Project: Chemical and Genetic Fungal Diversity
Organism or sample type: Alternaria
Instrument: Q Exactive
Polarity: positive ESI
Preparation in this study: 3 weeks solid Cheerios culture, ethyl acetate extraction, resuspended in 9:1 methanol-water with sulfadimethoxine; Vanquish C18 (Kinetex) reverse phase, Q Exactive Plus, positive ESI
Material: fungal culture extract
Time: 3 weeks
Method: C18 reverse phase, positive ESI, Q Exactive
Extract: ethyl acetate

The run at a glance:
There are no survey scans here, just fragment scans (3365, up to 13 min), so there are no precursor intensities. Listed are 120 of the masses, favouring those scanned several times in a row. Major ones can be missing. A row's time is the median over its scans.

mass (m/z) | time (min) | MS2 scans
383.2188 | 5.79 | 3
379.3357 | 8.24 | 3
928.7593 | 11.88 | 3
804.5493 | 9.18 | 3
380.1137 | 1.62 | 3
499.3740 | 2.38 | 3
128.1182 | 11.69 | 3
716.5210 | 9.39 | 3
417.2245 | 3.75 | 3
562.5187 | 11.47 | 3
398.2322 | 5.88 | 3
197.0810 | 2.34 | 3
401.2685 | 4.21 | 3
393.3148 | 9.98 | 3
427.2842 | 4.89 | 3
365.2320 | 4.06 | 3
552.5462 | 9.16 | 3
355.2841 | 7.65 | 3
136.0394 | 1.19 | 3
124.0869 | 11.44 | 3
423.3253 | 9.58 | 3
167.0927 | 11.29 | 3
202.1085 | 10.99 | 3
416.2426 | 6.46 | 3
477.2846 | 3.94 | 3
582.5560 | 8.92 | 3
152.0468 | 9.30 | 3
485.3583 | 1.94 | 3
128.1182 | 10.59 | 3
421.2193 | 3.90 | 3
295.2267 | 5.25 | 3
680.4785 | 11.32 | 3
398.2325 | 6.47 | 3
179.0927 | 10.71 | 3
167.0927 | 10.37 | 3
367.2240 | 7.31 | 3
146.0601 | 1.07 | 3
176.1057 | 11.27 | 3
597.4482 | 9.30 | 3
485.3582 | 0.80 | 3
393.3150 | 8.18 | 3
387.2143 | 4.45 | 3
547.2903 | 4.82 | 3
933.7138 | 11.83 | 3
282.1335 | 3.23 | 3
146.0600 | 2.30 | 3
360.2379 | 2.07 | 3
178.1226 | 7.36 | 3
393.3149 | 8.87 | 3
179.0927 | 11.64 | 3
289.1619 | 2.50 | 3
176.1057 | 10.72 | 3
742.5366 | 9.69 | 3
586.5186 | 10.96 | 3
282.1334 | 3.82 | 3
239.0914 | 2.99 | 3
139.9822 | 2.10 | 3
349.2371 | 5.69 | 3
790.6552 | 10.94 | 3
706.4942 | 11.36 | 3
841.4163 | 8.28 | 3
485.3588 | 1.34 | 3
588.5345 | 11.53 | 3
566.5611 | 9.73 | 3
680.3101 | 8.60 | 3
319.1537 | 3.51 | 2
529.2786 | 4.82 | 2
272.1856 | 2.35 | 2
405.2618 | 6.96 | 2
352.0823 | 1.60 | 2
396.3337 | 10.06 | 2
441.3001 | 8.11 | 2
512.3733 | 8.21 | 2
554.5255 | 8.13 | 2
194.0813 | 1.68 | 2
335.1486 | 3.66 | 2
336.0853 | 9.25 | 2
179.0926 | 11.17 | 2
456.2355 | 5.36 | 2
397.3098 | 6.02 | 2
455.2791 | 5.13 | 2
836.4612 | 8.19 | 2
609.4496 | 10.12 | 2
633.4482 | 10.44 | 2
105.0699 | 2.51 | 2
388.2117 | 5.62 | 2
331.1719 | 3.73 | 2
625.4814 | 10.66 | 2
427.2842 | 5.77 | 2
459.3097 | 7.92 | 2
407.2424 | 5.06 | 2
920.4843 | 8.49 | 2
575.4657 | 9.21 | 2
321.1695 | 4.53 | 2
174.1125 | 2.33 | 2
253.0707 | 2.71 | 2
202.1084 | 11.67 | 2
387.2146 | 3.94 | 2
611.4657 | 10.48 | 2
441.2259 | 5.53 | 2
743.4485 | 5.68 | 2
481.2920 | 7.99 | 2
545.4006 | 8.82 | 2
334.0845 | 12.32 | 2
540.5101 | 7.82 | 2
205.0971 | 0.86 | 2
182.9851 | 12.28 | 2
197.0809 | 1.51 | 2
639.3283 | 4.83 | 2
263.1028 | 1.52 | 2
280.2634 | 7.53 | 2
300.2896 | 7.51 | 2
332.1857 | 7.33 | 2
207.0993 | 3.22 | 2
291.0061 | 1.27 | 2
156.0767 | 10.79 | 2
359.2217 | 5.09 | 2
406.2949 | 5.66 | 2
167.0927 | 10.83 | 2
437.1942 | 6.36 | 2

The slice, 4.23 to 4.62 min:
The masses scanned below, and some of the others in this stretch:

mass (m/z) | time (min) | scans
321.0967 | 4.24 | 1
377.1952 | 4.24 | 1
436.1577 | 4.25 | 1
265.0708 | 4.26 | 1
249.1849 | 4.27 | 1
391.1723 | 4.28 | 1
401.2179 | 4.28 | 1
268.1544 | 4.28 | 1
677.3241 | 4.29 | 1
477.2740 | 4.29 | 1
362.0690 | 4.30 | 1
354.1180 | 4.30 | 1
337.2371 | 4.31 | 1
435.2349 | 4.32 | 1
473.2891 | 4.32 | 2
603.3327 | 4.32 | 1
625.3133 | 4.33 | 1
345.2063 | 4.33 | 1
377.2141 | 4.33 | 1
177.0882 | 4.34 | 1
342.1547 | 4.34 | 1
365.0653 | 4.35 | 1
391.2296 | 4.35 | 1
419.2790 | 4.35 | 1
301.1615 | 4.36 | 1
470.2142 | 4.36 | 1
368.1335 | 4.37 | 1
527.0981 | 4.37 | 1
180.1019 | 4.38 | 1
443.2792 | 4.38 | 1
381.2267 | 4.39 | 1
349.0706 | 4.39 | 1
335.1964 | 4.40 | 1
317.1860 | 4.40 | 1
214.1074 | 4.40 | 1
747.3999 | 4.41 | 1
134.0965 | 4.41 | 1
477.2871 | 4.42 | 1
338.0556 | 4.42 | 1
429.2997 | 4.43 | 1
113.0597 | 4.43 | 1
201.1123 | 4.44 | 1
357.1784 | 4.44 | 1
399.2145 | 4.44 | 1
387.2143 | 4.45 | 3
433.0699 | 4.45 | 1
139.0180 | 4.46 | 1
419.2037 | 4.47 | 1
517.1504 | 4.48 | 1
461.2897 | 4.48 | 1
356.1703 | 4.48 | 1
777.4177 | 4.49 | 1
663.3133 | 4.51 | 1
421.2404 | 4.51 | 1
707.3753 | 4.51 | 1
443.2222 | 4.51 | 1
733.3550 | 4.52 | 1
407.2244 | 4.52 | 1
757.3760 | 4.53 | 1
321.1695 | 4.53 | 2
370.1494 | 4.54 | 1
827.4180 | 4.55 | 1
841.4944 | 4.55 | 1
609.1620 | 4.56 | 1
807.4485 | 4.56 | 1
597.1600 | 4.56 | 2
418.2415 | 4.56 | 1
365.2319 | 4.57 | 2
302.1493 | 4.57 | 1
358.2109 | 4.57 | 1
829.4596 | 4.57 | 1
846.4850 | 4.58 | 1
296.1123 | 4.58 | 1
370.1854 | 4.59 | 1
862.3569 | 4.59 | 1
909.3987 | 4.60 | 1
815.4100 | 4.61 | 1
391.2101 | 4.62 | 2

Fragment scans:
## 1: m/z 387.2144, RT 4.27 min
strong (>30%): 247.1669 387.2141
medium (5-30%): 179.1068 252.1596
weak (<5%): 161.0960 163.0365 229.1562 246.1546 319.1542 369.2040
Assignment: C21H32NaO5+; most likely C21H32O5 as [M+Na]+. No structure assigned. Confidence 0.91.
Fragment ions: 387.2141 C21H32NaO5+ (precursor); 369.2040 C21H30NaO4+ (loss of H2O); 247.1669 C14H24NaO2+; 229.1562 C14H22NaO+; 179.1068 C11H15O2+; 163.0365 C7H8NaO3+; 161.0960 C11H13O+

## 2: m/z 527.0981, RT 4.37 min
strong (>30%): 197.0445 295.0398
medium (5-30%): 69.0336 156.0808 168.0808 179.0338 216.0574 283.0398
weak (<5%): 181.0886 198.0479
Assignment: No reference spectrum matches. No formula scored well. By mass alone: 156.0808 C11H10N+, 69.0336 C4H5O+.

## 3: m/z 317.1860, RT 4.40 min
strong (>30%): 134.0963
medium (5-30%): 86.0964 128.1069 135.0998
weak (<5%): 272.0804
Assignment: Tentative composition C18H25N2O3+. Confidence 0.89.
Fragment ions: 134.0963 C9H12N+; 128.1069 C7H14NO+; 86.0964 C5H12N+
Possible structures for C18H26N2O4 [M+H-H2O]+ (probability): Simplicilliumtide H, CCC(C)C(NC(C)=O)C(=O)N(C)C(Cc1ccccc1)C(=O)O 0.34; CC(=O)NC(CC(C)C)C(=O)N(C)C(Cc1ccccc1)C(=O)O (in silico) 0.06; not listed 0.60

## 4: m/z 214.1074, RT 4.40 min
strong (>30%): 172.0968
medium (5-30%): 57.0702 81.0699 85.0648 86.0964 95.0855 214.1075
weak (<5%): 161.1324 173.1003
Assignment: Ion formula C10H16NO4+; adduct and structure open. May be an in-source fragment. Confidence 1.00.
Fragment ions: 214.1075 C10H16NO4+ (precursor); 172.0968 C8H14NO3+ (loss of C2H2O); 95.0855 C7H11+; 86.0964 C5H12N+; 85.0648 C5H9O+; 81.0699 C6H9+; 57.0702 C4H9+

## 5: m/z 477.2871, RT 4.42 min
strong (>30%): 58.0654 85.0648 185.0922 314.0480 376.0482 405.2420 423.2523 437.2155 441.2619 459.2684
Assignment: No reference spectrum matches. No formula scored well. By mass alone: 85.0648 C5H9O+, 58.0654 C3H8N+.

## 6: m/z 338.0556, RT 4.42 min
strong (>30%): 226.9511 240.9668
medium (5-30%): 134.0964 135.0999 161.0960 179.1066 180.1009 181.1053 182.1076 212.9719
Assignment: Likely inorganic or metal-containing ion. This scan alone may not settle the call. Confidence 0.78.

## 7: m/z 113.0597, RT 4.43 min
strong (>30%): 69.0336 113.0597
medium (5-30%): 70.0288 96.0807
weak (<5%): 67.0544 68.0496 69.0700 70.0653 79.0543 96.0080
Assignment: Tentatively (Hydroxyethyl)methacrylate, C=C(C)C(=O)OCCO (C6H10O3, [M+H-H2O]+). Confidence 0.67.
Fragment ions: 113.0597 C6H9O2+ (precursor); 69.0700 C5H9+ (loss of CO2); 69.0336 C4H5O+ (loss of C2H4O); 67.0544 C5H7+ (loss of CH2O2)
Possible structures for C6H10O3 [M+H-H2O]+ (probability): (Hydroxyethyl)methacrylate, C=C(C)C(=O)OCCO 0.67; not listed 0.33

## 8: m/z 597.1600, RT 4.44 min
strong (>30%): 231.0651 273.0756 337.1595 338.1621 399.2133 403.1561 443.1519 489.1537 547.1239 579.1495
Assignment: C30H29O13+; most likely C30H28O13 as [M+H]+. No structure assigned. Confidence 0.90.
Fragment ions: 579.1495 C30H27O12+ (loss of H2O); 547.1239 C29H23O11+; 489.1537 C28H25O8+; 337.1595 C25H21O+; 273.0756 C15H13O5+; 231.0651 C13H11O4+

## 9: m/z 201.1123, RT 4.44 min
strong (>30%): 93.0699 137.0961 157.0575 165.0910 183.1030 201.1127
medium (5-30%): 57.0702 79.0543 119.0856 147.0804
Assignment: C10H17O4+; most likely C10H16O4 as [M+H]+. No structure assigned. Confidence 0.89.
Fragment ions: 201.1127 C10H17O4+ (precursor); 165.0910 C10H13O2+ (loss of 2 H2O); 147.0804 C10H11O+ (loss of 3 H2O); 137.0961 C9H13O+ (loss of CH2O2 + H2O); 119.0856 C9H11+; 93.0699 C7H9+; 79.0543 C6H7+; 57.0702 C4H9+

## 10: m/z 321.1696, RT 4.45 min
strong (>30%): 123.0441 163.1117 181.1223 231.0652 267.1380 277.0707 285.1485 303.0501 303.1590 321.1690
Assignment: C18H25O5+; most likely C18H24O5 as [M+H]+. No structure assigned. Confidence 0.87.
Fragment ions: 321.1690 C18H25O5+ (precursor); 303.1590 C18H23O4+ (loss of H2O); 285.1485 C18H21O3+ (loss of 2 H2O); 267.1380 C18H19O2+ (loss of 3 H2O); 181.1223 C11H17O2+; 163.1117 C11H15O+; 123.0441 C7H7O2+

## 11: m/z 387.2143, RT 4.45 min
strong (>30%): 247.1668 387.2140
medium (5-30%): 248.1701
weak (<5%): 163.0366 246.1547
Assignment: C21H32NaO5+; most likely C21H32O5 as [M+Na]+. No structure assigned. Confidence 0.96.
Fragment ions: 387.2140 C21H32NaO5+ (precursor); 247.1668 C14H24NaO2+; 163.0366 C7H8NaO3+
Possible structures for C21H32O5 [M+Na]+ (probability): Talarolutin B, CC1CC(=O)C2=C(O1)OC1(C)CCC3C(C)(C)C(O)CC(O)C3(C)C1C2 0.21; Tricycloalternarene 6a, CC(CCC(O)C(C)(C)O)C1=CCC2(C)OC3=C(CC12)C(=O)CCC3O 0.11; Tricycloalternarene E, CC(CO)CCCC(C)C1=CCC2(C)OC3=C(CC12O)C(=O)C(O)CC3 0.11; Tricycloalternarene 6b, CC(CCC(O)C(C)(C)O)C1=CCC2(C)OC3=C(CC12)C(=O)C(O)CC3 0.08; not listed 0.49

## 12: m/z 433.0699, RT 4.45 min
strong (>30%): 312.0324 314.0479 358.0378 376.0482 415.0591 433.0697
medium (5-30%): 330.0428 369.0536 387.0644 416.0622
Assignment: Reads as iron adduct ion (FeC18H21N2O7+). Confidence 0.57.

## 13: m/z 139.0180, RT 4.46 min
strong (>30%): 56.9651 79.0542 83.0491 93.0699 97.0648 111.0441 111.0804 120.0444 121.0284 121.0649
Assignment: Reads as calcium adduct ion (CaC4H7N2O+). This scan alone may not settle the call. Confidence 0.77.

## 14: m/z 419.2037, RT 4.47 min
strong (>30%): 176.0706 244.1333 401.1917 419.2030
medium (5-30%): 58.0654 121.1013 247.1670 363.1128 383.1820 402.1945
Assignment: C21H32NaO7+; most likely C21H32O7 as [M+Na]+. No structure assigned.

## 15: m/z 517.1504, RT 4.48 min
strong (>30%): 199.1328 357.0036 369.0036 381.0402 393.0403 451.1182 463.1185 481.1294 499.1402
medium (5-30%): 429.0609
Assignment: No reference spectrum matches. No formula scored well. Precursor loses H2O to 499.1402, 2 H2O to 481.1294, 3 H2O to 463.1185.

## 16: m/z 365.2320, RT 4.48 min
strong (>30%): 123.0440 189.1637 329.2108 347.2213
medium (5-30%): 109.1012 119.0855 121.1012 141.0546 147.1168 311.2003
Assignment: Ion formula C21H33O5+; adduct and structure open. Confidence 1.00.
Fragment ions: 347.2213 C21H31O4+ (loss of H2O); 329.2108 C21H29O3+ (loss of 2 H2O); 311.2003 C21H27O2+ (loss of 3 H2O); 189.1637 C14H21+; 147.1168 C11H15+; 141.0546 C7H9O3+; 123.0440 C7H7O2+; 121.1012 C9H13+; 119.0855 C9H11+; 109.1012 C8H13+

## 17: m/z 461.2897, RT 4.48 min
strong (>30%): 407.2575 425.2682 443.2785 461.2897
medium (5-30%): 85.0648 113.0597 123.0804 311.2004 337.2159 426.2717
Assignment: C27H41O6+; most likely C27H40O6 as [M+H]+. No structure assigned. Confidence 0.78.
Fragment ions: 461.2897 C27H41O6+ (precursor); 443.2785 C27H39O5+ (loss of H2O); 425.2682 C27H37O4+ (loss of 2 H2O); 407.2575 C27H35O3+ (loss of 3 H2O); 311.2004 C21H27O2+; 123.0804 C8H11O+; 113.0597 C6H9O2+; 85.0648 C5H9O+

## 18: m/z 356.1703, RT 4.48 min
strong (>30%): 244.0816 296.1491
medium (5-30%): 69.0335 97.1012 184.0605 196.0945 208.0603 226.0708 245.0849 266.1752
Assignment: Tentative composition C17H26NO7+. Confidence 0.78.
Fragment ions: 296.1491 C15H22NO5+ (loss of C2H4O2); 266.1752 C15H24NO3+ (loss of C2H2O4); 244.0816 C10H14NO6+; 226.0708 C10H12NO5+; 208.0603 C10H10NO4+; 184.0605 C8H10NO4+; 97.1012 C7H13+; 69.0335 C4H5O+

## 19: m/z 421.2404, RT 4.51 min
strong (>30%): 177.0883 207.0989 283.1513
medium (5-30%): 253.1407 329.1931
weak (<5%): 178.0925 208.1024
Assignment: Likely COCOCN(COC)c1nc(N(COC)COC)nc(N(COC)COC)n1 (C16H32N6O7, [M+H]+). Confidence 0.76.
Fragment ions: 329.1931 C13H25N6O4+ (loss of C3H8O3); 207.0989 C8H11N6O+; 177.0883 C7H9N6+
Possible structures for C16H32N6O7 [M+H]+ (probability): COCOCN(COC)c1nc(N(COC)COC)nc(N(COC)COC)n1 0.76; not listed 0.24

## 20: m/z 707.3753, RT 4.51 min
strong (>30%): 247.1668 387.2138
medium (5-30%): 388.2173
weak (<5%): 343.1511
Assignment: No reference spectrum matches. Candidate ion formulas, none certain: C39H56NaO10+, score 0.42.

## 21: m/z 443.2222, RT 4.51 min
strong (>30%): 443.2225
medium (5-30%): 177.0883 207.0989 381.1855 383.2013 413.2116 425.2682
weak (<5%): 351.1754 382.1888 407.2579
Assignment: Elutes with scan 19, and the two masses fit one molecule, C16H32N6O7, as [M+H]+ there and [M+Na]+ here. [M+Na]+ of C16H32N6O7; a weak lead is COCOCN(COC)c1nc(N(COC)COC)nc(N(COC)COC)n1 or something close to it. Confidence 0.52.
Fragment ions: 443.2225 C16H32N6NaO7+ (precursor); 413.2116 C15H30N6NaO6+ (loss of CH2O); 383.2013 C14H28N6NaO5+ (loss of C2H4O2); 381.1855 C14H26N6NaO5+ (loss of C2H6O2); 351.1754 C13H24N6NaO4+ (loss of C3H8O3)
Possible structures for C16H32N6O7 [M+Na]+ (probability): COCOCN(COC)c1nc(N(COC)COC)nc(N(COC)COC)n1 0.20; COCN(COC)c1nc(N(COC)COC)nc(N(COC)COCCO)n1 (in silico) 0.04; not listed 0.76

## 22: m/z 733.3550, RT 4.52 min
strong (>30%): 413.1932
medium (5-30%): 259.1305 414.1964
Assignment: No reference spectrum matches. No formula scored well.

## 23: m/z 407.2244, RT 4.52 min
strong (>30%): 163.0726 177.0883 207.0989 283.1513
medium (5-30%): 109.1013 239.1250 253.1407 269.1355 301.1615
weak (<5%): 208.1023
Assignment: C15H31N6O7+; most likely C15H30N6O7 as [M+H]+. No structure assigned. Confidence 0.75.
Fragment ions: 301.1615 C11H21N6O4+; 207.0989 C8H11N6O+; 177.0883 C7H9N6+; 163.0726 C6H7N6+; 109.1013 C8H13+
Possible structures for C15H30N6O7 [M+H]+ (probability): COCOCN(COC)c1nc(N(CO)COC)nc(N(COC)COC)n1 0.49; not listed 0.51

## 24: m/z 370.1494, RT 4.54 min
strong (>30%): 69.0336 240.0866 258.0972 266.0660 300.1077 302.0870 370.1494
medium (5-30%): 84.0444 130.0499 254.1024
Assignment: C17H24NO8+; most likely C17H23NO8 as [M+H]+. No structure assigned. Confidence 0.79.
Fragment ions: 370.1494 C17H24NO8+ (precursor); 302.0870 C12H16NO8+ (loss of C5H8); 300.1077 C13H18NO7+ (loss of C4H6O); 266.0660 C12H12NO6+; 258.0972 C11H16NO6+; 254.1024 C12H16NO5+; 240.0866 C11H14NO5+; 130.0499 C5H8NO3+; 84.0444 C4H6NO+; 69.0336 C4H5O+

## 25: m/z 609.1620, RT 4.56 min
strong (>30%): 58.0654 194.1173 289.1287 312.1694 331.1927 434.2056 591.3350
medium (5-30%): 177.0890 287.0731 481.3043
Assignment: Tentative composition C31H29O13+. This scan alone may not settle the call.

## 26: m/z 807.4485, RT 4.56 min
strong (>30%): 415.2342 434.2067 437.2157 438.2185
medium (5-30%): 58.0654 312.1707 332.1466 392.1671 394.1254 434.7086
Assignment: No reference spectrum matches. No formula scored well. By mass alone: 58.0654 C3H8N+.

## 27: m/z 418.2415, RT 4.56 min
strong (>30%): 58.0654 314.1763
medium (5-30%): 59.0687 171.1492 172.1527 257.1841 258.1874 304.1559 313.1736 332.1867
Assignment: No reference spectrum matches. No formula scored well. By mass alone: 171.1492 C9H19N2O+, 58.0654 C3H8N+.

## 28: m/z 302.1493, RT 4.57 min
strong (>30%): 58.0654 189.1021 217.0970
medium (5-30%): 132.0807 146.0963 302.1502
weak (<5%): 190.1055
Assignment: C16H20N3O3+; most likely C16H19N3O3 as [M+H]+. No structure assigned. Confidence 0.74.
Fragment ions: 302.1502 C16H20N3O3+ (precursor); 217.0970 C12H13N2O2+ (loss of C4H7NO); 189.1021 C11H13N2O+; 146.0963 C10H12N+; 132.0807 C9H10N+; 58.0654 C3H8N+
Possible structures for C16H19N3O3 [M+H]+ (probability): CC1C(=O)N(C)C(=Cc2ccccc2)C(=O)NCC(=O)N1C (in silico) 0.15; not listed 0.85

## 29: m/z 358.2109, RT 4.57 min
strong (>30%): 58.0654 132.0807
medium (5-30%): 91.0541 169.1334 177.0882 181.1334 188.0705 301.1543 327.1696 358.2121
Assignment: C20H28N3O3+; most likely C20H27N3O3 as [M+H]+. No structure assigned. Confidence 0.71.
Fragment ions: 358.2121 C20H28N3O3+ (precursor); 327.1696 C19H23N2O3+ (loss of CH5N); 301.1543 C17H21N2O3+ (loss of C3H7N); 188.0705 C11H10NO2+; 181.1334 C10H17N2O+; 169.1334 C9H17N2O+; 132.0807 C9H10N+; 91.0541 C7H7+; 58.0654 C3H8N+

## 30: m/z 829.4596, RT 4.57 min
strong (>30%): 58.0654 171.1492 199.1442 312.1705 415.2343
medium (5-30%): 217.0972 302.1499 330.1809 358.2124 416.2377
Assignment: Tentative composition C44H61N8O8+. Confidence 0.81.
Fragment ions: 358.2124 C20H28N3O3+; 330.1809 C18H24N3O3+; 312.1705 C18H22N3O2+; 302.1499 C16H20N3O3+; 217.0972 C12H13N2O2+; 199.1442 C10H19N2O2+; 171.1492 C9H19N2O+; 58.0654 C3H8N+

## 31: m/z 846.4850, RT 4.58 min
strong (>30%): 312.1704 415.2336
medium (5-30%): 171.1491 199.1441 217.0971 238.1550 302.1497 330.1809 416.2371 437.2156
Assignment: [2M+NH4]+ of C22H30N4O4; probably Tentoxin, CC(C)CC1NC(=O)C(C)N(C)C(=O)CNC(=O)C(=Cc2ccccc2)N(C)C1=O or a near isomer. Another ion of the same compound would help confirm this. Confidence 0.79.
Fragment ions: 330.1809 C18H24N3O3+; 312.1704 C18H22N3O2+; 302.1497 C16H20N3O3+; 238.1550 C12H20N3O2+; 217.0971 C12H13N2O2+; 199.1441 C10H19N2O2+; 171.1491 C9H19N2O+

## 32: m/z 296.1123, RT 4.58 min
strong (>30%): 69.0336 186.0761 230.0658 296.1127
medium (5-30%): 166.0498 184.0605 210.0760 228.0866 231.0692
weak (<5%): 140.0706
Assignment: C14H18NO6+; most likely C14H17NO6 as [M+H]+. No structure assigned. Confidence 0.75.
Fragment ions: 296.1127 C14H18NO6+ (precursor); 230.0658 C9H12NO6+ (loss of C5H6); 228.0866 C10H14NO5+ (loss of C4H4O); 210.0760 C10H12NO4+ (loss of C4H6O2); 186.0761 C8H12NO4+; 184.0605 C8H10NO4+; 166.0498 C8H8NO3+; 140.0706 C7H10NO2+; 69.0336 C4H5O+

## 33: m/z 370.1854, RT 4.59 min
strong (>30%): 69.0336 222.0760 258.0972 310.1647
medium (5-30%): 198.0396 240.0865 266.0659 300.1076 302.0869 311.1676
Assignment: C18H28NO7+; most likely C18H27NO7 as [M+H]+. No structure assigned. This scan alone may not settle the call. Confidence 0.85.
Fragment ions: 310.1647 C16H24NO5+ (loss of C2H4O2); 300.1076 C13H18NO7+ (loss of C5H10); 258.0972 C11H16NO6+; 240.0865 C11H14NO5+; 222.0760 C11H12NO4+; 198.0396 C8H8NO5+; 69.0336 C4H5O+

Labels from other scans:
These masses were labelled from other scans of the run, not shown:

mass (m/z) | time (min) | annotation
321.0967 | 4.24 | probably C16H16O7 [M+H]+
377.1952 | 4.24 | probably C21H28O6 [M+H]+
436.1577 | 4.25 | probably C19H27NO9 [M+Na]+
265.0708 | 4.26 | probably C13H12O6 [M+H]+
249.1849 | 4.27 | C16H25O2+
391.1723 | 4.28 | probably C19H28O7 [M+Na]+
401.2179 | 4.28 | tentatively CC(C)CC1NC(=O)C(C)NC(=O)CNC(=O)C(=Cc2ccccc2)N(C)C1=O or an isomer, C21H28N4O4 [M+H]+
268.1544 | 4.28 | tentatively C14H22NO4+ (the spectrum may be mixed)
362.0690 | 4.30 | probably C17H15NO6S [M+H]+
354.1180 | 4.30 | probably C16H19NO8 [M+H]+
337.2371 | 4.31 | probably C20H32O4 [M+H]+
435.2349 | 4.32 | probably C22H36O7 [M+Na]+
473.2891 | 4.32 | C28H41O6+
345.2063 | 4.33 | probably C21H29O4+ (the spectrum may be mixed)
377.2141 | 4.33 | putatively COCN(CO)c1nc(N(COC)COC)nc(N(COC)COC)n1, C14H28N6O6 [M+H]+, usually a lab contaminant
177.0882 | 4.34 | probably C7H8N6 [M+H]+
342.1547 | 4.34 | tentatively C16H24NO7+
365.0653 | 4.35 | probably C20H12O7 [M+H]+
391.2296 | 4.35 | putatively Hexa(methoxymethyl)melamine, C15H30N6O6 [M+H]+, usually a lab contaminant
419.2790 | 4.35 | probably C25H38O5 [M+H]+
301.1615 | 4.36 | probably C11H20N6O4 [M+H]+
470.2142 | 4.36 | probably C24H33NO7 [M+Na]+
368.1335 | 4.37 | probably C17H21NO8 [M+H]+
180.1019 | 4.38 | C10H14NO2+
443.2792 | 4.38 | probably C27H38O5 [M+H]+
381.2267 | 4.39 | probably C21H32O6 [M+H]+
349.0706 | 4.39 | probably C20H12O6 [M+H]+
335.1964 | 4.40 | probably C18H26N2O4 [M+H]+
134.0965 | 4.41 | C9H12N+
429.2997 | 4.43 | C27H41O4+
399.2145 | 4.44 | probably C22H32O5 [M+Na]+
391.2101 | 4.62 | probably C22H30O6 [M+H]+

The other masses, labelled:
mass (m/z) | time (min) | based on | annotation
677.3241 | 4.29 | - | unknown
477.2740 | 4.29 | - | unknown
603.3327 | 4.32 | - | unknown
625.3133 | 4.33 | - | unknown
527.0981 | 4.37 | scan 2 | unknown
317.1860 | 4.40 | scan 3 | tentatively C18H25N2O3+
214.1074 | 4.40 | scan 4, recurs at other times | C10H16NO4+ (perhaps background, or a peak's tail)
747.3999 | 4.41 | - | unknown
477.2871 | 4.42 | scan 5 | unknown
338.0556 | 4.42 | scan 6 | probably an inorganic or metal-containing ion
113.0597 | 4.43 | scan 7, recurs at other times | tentatively (Hydroxyethyl)methacrylate, C6H10O3 [M+H-H2O]+, usually a lab contaminant (perhaps background, or a peak's tail)
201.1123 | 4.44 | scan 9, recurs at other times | probably C10H16O4 [M+H]+ (perhaps background, or a peak's tail)
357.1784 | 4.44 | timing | probably [M+Na]+ of the molecule that gives 335.1964 (C18H26N2O4)
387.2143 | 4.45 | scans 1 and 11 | probably C21H32O5 [M+Na]+
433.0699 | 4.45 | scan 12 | probably an iron adduct ion
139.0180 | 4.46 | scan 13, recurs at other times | probably a calcium adduct ion (perhaps background, or a peak's tail)
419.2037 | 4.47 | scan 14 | probably C21H32O7 [M+Na]+
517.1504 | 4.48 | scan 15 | unknown
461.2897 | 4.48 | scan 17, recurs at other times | probably C27H40O6 [M+H]+ (perhaps background, or a peak's tail)
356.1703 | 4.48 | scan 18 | tentatively C17H26NO7+
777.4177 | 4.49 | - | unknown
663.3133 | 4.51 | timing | probably [2M+Na]+ of the molecule that gives 321.1695 (C18H24O5)
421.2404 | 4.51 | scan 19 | likely COCOCN(COC)c1nc(N(COC)COC)nc(N(COC)COC)n1, C16H32N6O7 [M+H]+, usually a lab contaminant
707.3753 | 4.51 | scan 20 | unknown
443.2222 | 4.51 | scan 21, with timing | probably [M+Na]+ of the molecule that gives 421.2404 (likely COCOCN(COC)c1nc(N(COC)COC)nc(N(COC)COC)n1), usually a lab contaminant
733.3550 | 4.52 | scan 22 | unknown
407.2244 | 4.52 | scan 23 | probably C15H30N6O7 [M+H]+
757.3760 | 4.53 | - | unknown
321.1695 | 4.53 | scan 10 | probably C18H24O5 [M+H]+
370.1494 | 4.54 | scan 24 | probably C17H23NO8 [M+H]+
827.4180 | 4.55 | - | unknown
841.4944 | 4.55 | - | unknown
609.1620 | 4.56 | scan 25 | tentatively C31H29O13+
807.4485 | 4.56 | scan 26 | unknown
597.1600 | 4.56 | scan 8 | probably C30H28O13 [M+H]+
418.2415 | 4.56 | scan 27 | unknown
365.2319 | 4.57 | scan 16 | C21H33O5+
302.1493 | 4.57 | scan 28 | probably C16H19N3O3 [M+H]+
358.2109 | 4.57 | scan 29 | probably C20H27N3O3 [M+H]+
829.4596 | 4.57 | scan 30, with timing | probably [2M+H]+ of the molecule that gives 846.4850 (likely Tentoxin or an isomer)
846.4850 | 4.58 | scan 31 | likely Tentoxin or an isomer, C22H30N4O4 [2M+NH4]+
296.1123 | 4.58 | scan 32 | probably C14H17NO6 [M+H]+
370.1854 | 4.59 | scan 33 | probably C18H27NO7 [M+H]+
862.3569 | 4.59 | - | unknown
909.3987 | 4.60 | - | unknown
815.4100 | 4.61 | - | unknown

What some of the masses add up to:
- At 4.40 min, 2 masses probably come from one molecule, C18H26N2O4: 335.1964 [M+H]+ and 357.1784 [M+Na]+.
- At 4.51 min, 2 masses probably come from one molecule, likely COCOCN(COC)c1nc(N(COC)COC)nc(N(COC)COC)n1 (C16H32N6O7), usually a lab contaminant: 421.2404 [M+H]+ and 443.2222 [M+Na]+.
- At 4.53 min, 2 masses probably come from one molecule, C18H24O5: 321.1695 [M+H]+ and 663.3133 [2M+Na]+.
- At 4.58 min, 2 masses probably come from one molecule, likely Tentoxin or an isomer (C22H30N4O4): 846.4850 [2M+NH4]+ and 829.4596 [2M+H]+.